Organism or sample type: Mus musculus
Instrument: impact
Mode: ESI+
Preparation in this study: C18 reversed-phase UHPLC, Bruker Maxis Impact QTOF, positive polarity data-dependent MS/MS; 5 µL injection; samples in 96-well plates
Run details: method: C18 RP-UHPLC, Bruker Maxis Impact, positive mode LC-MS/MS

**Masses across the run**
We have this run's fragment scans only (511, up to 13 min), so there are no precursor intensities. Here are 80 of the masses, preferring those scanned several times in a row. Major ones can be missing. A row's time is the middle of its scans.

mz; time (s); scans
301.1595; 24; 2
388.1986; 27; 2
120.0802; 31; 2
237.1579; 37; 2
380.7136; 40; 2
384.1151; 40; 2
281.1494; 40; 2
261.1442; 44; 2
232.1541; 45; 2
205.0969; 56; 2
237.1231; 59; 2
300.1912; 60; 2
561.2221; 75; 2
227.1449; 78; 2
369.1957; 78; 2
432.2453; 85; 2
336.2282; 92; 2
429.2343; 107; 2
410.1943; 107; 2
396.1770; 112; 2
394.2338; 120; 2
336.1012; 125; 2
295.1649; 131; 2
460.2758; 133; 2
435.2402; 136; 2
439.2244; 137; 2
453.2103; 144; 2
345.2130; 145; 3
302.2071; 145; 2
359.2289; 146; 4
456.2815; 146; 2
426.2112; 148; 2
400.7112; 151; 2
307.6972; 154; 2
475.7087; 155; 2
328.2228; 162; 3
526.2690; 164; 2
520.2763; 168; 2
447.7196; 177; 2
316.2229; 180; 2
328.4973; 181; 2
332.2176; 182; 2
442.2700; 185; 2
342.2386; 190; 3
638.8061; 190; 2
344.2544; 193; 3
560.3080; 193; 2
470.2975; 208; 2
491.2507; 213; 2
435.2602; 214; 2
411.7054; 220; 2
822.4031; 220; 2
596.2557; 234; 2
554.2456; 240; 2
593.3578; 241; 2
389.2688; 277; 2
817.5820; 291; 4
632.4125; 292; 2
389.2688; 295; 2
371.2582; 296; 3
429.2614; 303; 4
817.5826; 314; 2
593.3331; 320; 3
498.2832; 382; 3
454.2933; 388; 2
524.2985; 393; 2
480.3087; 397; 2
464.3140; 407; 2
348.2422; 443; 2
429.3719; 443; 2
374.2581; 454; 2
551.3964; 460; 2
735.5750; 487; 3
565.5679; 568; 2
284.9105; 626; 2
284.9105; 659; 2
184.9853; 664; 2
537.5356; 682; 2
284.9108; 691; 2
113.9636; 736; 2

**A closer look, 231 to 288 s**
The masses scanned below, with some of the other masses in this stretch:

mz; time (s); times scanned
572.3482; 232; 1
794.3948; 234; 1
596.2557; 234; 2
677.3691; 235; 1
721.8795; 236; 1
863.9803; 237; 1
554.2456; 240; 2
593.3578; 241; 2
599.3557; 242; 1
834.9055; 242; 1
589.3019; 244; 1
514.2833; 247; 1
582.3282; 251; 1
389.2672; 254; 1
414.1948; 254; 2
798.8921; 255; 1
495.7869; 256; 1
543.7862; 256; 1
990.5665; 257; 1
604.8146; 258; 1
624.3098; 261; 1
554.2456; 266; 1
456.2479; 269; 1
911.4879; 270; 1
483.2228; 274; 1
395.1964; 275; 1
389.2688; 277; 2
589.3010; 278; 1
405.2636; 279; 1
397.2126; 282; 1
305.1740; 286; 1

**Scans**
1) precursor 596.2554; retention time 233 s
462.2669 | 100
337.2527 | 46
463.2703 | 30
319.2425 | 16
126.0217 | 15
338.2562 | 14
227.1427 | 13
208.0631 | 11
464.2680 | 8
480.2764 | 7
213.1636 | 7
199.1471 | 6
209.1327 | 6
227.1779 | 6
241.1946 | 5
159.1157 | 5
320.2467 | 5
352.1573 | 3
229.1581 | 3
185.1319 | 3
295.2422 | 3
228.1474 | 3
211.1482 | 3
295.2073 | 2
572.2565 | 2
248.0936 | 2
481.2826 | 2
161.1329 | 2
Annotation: Composition C26H46NO10S2+; not identified further.

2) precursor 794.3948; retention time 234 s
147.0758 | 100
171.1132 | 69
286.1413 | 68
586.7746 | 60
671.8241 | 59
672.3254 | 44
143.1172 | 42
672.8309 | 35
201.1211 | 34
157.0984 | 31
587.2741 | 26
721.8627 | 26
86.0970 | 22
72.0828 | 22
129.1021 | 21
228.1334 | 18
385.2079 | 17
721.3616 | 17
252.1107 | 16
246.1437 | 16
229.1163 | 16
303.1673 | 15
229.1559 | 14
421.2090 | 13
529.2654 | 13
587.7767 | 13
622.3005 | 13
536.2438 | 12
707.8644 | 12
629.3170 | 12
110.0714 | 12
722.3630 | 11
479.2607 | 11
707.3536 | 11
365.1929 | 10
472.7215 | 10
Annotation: Small ions: 147.0758 C5H11N2O3+, 129.1021 C6H13N2O+, 110.0714 C5H8N3+, 86.0970 C5H12N+. Possible markers: 86.0970 (leucine or isoleucine immonium).

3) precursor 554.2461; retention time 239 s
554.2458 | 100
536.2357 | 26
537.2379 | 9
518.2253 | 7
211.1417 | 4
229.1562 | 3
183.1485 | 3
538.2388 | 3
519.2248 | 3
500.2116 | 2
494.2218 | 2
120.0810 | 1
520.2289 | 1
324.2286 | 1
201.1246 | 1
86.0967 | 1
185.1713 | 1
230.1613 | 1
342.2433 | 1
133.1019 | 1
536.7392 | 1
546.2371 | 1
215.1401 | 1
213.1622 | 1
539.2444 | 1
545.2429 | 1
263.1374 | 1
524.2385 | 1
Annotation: Neutral losses: H2O to 536.2357, 2 H2O to 518.2253.

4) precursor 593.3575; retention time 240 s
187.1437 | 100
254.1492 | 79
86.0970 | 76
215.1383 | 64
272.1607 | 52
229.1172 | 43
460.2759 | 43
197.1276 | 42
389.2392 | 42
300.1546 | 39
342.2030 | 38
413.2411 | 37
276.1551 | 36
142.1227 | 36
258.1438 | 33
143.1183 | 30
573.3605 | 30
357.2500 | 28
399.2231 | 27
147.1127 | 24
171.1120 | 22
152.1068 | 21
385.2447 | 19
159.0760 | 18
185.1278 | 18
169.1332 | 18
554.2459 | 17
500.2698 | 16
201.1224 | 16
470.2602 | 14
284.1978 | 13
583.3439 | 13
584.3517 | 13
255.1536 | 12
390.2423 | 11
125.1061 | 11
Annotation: Small ions: 169.1332 C9H17N2O+, 159.0760 C6H11N2O3+, 152.1068 C9H14NO+, 147.1127 C6H15N2O2+, 143.1183 C7H15N2O+, 142.1227 C8H16NO+, 86.0970 C5H12N+. Possible markers: 86.0970 (leucine or isoleucine immonium).

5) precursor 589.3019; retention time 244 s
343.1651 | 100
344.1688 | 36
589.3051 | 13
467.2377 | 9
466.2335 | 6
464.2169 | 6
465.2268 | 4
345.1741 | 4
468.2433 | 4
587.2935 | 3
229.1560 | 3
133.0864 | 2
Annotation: [M+H]+ of C33H40N4O6; best candidate, uncertain: C=CC1=C(C)C(CC2=NC(=Cc3[nH]c(CC4NC(=O)C(C)=C4CC)c(C)c3CCC(=O)O)C(CCC(=O)O)=C2C)NC1=O. Confidence 0.54.
Peaks:
589.3051: C33H41N4O6+ (precursor)
466.2335: C26H32N3O5+ (loss of C7H9NO)
465.2268: C28H33O6+ (loss of C5H8N4)
464.2169: C26H30N3O5+ (loss of C7H11NO)
343.1651: C19H23N2O4+
Possible structures for C33H40N4O6 [M+H]+ (probability):
C=CC1=C(C)C(CC2=NC(=Cc3[nH]c(CC4NC(=O)C(C)=C4CC)c(C)c3CCC(=O)O)C(CCC(=O)O)=C2C)NC1=O (0.54)
none of these (0.46)

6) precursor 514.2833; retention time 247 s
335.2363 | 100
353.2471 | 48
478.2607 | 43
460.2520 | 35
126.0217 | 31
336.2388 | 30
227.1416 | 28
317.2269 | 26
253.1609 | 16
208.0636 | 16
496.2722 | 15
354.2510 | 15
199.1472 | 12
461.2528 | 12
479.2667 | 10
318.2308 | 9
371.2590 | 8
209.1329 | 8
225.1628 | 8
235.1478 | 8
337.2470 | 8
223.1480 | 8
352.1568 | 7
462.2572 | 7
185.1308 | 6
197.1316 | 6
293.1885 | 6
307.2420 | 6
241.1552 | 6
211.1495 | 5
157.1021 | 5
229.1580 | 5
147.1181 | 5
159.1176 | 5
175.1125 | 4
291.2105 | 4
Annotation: [M+H]+ of C26H43NO7S, probably 7-oxo-taurodeoxycholate, CC(CCC(=O)NCCS(=O)(=O)O)C1CCC2C3C(=O)CC4CC(O)CCC4(C)C3CC(O)C12C. Confidence 0.70. Likely class: Steroids and steroid derivatives.
Peaks:
496.2722: C26H42NO6S+ (loss of H2O)
478.2607: C26H40NO5S+ (loss of 2 H2O)
460.2520: C26H38NO4S+ (loss of 3 H2O)
371.2590: C24H35O3+
353.2471: C24H33O2+
352.1568: C18H26NO4S+ (loss of C8H18O3)
335.2363: C24H31O+
317.2269: C24H29+
307.2420: C23H31+
253.1609: C15H25OS+
235.1478: C18H19+
229.1580: C16H21O+
225.1628: C17H21+
223.1480: C17H19+
209.1329: C16H17+
208.0636: C7H14NO4S+
199.1472: C15H19+
197.1316: C15H17+
159.1176: C12H15+
126.0217: C2H8NO3S+
Possible structures for C26H43NO7S [M+H]+ (probability):
7-oxo-taurodeoxycholate, CC(CCC(=O)NCCS(=O)(=O)O)C1CCC2C3C(=O)CC4CC(O)CCC4(C)C3CC(O)C12C (0.70)
none of these (0.30)

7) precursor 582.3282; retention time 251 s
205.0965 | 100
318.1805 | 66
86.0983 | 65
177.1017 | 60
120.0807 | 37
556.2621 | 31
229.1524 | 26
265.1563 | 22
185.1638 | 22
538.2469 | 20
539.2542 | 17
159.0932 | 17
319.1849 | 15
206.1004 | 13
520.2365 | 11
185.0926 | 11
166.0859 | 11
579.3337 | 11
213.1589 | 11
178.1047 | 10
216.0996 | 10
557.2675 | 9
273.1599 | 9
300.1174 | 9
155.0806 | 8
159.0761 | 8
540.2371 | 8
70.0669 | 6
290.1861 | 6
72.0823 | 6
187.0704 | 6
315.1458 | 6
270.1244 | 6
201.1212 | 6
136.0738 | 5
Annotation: Ion C31H44N5O6+, likely [M+H]+ of C31H43N5O6; structure open. A better scan would help confirm this. Confidence 0.89.
Peaks:
318.1805: C17H24N3O3+
315.1458: C16H19N4O3+
300.1174: C12H18N3O6+
290.1861: C16H24N3O2+
273.1599: C16H21N2O2+
265.1563: C17H19N3+•
213.1589: C11H21N2O2+
205.0965: C11H13N2O2+
187.0704: C7H11N2O4+
185.1638: C10H21N2O+
185.0926: C8H13N2O3+
177.1017: C10H13N2O+
166.0859: C9H12NO2+
159.0761: C6H11N2O3+
155.0806: C7H11N2O2+
120.0807: C8H10N+
Possible structures for C31H43N5O6 [M+H]+ (probability):
CCC(C)C(NC(=O)C(Cc1ccccc1)NC(=O)CN)C(=O)NC(C(=O)NC(Cc1ccccc1)C(=O)O)C(C)C (in silico) (0.16)
none of these (0.84)

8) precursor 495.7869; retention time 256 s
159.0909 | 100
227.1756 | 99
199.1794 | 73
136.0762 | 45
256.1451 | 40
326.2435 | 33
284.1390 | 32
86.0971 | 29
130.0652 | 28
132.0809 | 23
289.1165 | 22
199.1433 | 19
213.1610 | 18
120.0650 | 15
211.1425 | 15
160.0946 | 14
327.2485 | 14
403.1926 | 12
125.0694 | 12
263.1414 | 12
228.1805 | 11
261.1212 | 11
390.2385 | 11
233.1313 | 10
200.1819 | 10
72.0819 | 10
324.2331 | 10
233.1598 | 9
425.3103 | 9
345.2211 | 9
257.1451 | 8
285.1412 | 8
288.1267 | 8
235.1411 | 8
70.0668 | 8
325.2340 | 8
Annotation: Small ions: 159.0909 C10H11N2+, 136.0762 C8H10NO+, 132.0809 C9H10N+, 130.0652 C9H8N+, 120.0650 C4H10NO3+. Possible markers: 159.0909 (tryptophan immonium), 136.0762 (tyrosine immonium), 130.0652 (indole methylene).

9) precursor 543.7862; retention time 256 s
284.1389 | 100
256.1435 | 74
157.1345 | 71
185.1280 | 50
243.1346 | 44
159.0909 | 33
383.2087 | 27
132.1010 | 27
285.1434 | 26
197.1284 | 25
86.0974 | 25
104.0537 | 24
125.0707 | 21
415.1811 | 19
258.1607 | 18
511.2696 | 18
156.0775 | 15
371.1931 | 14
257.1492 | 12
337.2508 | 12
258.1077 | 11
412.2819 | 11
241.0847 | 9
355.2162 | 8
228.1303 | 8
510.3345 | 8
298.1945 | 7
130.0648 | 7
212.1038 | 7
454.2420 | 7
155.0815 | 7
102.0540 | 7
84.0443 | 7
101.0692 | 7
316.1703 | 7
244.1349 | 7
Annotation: Small ions: 159.0909 C10H11N2+, 155.0815 C7H11N2O2+, 130.0648 C9H8N+, 125.0707 C6H9N2O+, 84.0443 C4H6NO+. Possible markers: 159.0909 (tryptophan immonium).

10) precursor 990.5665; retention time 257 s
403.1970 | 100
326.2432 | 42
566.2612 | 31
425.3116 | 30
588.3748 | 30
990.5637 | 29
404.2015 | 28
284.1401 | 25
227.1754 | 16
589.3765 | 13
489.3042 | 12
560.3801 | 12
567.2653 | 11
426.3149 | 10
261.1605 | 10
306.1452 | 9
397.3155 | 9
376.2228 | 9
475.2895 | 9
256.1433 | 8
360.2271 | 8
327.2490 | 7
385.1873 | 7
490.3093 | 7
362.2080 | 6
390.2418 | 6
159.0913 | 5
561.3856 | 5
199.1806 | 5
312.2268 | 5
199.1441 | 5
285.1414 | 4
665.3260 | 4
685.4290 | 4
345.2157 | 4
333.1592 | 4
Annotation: Tentative composition C51H76N9O11+. Confidence 0.67.
Peaks:
990.5637: C51H76N9O11+ (precursor)
360.2271: C20H30N3O3+
333.1592: C21H21N2O2+
326.2432: C17H32N3O3+
312.2268: C16H30N3O3+
261.1605: C15H21N2O2+
256.1433: C15H18N3O+
227.1754: C12H23N2O2+
199.1806: C11H23N2O+
199.1441: C10H19N2O2+
159.0913: C10H11N2+

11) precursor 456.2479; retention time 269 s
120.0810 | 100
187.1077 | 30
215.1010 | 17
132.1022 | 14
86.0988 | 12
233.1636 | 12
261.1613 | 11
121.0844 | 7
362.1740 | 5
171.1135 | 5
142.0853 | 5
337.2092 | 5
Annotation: Small ions: 132.1022 C6H14NO2+, 120.0810 C8H10N+. Possible markers: 120.0810 (phenylalanine immonium).

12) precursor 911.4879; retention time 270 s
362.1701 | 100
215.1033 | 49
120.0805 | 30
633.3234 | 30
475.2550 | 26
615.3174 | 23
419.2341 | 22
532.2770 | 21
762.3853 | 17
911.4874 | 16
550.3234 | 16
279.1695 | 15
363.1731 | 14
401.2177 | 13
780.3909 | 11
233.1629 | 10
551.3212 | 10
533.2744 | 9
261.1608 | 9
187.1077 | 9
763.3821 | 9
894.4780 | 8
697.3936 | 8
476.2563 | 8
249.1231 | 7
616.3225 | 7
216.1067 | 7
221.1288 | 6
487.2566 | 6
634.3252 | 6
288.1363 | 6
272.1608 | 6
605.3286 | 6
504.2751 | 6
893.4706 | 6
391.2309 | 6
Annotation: Ion C45H67N8O12+, likely [M+H]+ of C45H66N8O12; structure open. Confidence 0.73.
Peaks:
911.4874: C45H67N8O12+ (precursor)
780.3909: C39H54N7O10+ (loss of C6H13NO2)
633.3234: C30H45N6O9+
532.2770: C26H38N5O7+
362.1701: C18H24N3O5+
279.1695: C15H23N2O3+
249.1231: C13H17N2O3+
233.1629: C12H19N5+•
221.1288: C12H17N2O2+
187.1077: C8H15N2O3+
120.0805: C8H10N+

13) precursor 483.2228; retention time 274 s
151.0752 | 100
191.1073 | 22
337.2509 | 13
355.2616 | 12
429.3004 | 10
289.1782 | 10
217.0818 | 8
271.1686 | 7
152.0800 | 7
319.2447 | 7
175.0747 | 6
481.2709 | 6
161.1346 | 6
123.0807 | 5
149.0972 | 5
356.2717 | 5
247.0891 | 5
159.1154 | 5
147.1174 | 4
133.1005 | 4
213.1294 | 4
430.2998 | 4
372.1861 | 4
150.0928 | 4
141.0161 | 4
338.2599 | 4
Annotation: Ion C24H35O10+, likely [M+H]+ of C24H34O10; structure open. Confidence 0.80.
Peaks:
271.1686: C18H23O2+
191.1073: C12H15O2+
175.0747: C11H11O2+
151.0752: C9H11O2+
147.1174: C11H15+
133.1005: C10H13+
123.0807: C8H11O+

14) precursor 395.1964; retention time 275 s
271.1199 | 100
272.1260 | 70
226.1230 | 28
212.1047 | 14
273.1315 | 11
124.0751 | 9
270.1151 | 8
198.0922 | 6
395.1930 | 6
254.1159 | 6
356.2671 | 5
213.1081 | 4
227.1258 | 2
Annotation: Ion C23H27N2O4+, likely [M+H]+ of C23H26N2O4; structure open. A better scan would help confirm this. Confidence 0.86.
Peaks:
395.1930: C23H27N2O4+ (precursor)
271.1199: C16H17NO3+•
226.1230: C15H16NO+ (loss of C8H11NO3)
212.1047: C11H16O4+•
124.0751: C7H10NO+

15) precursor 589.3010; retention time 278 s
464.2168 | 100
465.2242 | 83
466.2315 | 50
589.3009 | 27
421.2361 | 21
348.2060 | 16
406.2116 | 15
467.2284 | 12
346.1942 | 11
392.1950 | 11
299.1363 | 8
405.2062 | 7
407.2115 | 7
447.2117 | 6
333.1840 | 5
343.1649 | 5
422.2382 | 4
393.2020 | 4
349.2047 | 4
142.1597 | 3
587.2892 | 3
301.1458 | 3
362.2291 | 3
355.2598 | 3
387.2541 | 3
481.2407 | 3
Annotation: Ion C33H41N4O6+, likely [M+H]+ of C33H40N4O6; structure open. Confidence 0.87. Likely class: Tetrapyrroles and derivatives.
Peaks:
589.3009: C33H41N4O6+ (precursor)
466.2315: C26H32N3O5+ (loss of C7H9NO)
465.2242: C26H31N3O5+•
464.2168: C26H30N3O5+ (loss of C7H11NO)
421.2361: C27H33O4+ (loss of C6H8N4O2)
407.2115: C28H27N2O+ (loss of C5H14N2O5)
406.2116: C24H28N3O3+ (loss of C9H13NO3)
405.2062: C26H29O4+ (loss of C7H12N4O2)
392.1950: C23H26N3O3+ (loss of C10H15NO3)
348.2060: C22H26N3O+
343.1649: C19H23N2O4+
333.1840: C23H25O2+
Possible structures for C33H40N4O6 [M+H]+ (probability):
CC=C1C(=CC2=NC(=Cc3[nH]c(CC4NC(=O)C(CC)=C4C)c(C)c3CCC(=O)O)C(CCC(=O)O)=C2C)NC(=O)C1C (in silico) (0.13)
none of these (0.87)

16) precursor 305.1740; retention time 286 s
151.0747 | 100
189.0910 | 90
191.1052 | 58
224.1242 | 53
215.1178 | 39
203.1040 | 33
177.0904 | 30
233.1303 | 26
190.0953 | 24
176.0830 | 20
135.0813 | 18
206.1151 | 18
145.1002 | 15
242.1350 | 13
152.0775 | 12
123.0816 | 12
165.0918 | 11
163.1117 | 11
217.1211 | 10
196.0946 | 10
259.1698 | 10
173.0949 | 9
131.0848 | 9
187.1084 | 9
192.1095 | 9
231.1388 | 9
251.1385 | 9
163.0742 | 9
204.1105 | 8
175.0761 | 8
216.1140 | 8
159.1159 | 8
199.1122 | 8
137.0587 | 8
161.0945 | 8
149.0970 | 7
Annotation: Composition C18H25O4+; not identified further. A better scan would help confirm this.

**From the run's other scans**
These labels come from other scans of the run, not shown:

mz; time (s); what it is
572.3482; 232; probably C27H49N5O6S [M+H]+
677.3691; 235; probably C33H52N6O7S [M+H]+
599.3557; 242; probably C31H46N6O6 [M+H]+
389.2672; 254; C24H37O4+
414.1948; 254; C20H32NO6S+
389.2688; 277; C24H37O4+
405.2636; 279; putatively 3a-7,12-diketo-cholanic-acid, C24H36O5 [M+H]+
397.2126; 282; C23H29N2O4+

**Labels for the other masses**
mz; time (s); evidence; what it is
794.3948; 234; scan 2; unlabelled
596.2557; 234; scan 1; probably C26H46NO10S2+
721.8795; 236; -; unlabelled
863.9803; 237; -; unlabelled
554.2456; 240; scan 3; unlabelled
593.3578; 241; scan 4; unlabelled
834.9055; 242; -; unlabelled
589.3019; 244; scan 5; tentatively C=CC1=C(C)C(CC2=NC(=Cc3[nH]c(CC4NC(=O)C(C)=C4CC)c(C)c3CCC(=O)O)C(CCC(=O)O)=C2C)NC1=O, C33H40N4O6 [M+H]+
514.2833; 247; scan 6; likely 7-oxo-taurodeoxycholate, C26H43NO7S [M+H]+
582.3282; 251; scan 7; probably C31H43N5O6 [M+H]+
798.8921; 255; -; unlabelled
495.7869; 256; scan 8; unlabelled
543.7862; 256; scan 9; unlabelled
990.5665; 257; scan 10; tentatively C51H76N9O11+
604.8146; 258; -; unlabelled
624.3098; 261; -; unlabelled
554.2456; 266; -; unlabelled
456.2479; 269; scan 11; unlabelled
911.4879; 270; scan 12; probably C45H66N8O12 [M+H]+
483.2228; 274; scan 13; probably C24H34O10 [M+H]+
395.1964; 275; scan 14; probably C23H26N2O4 [M+H]+
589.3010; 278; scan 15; probably C33H40N4O6 [M+H]+
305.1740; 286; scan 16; probably C18H25O4+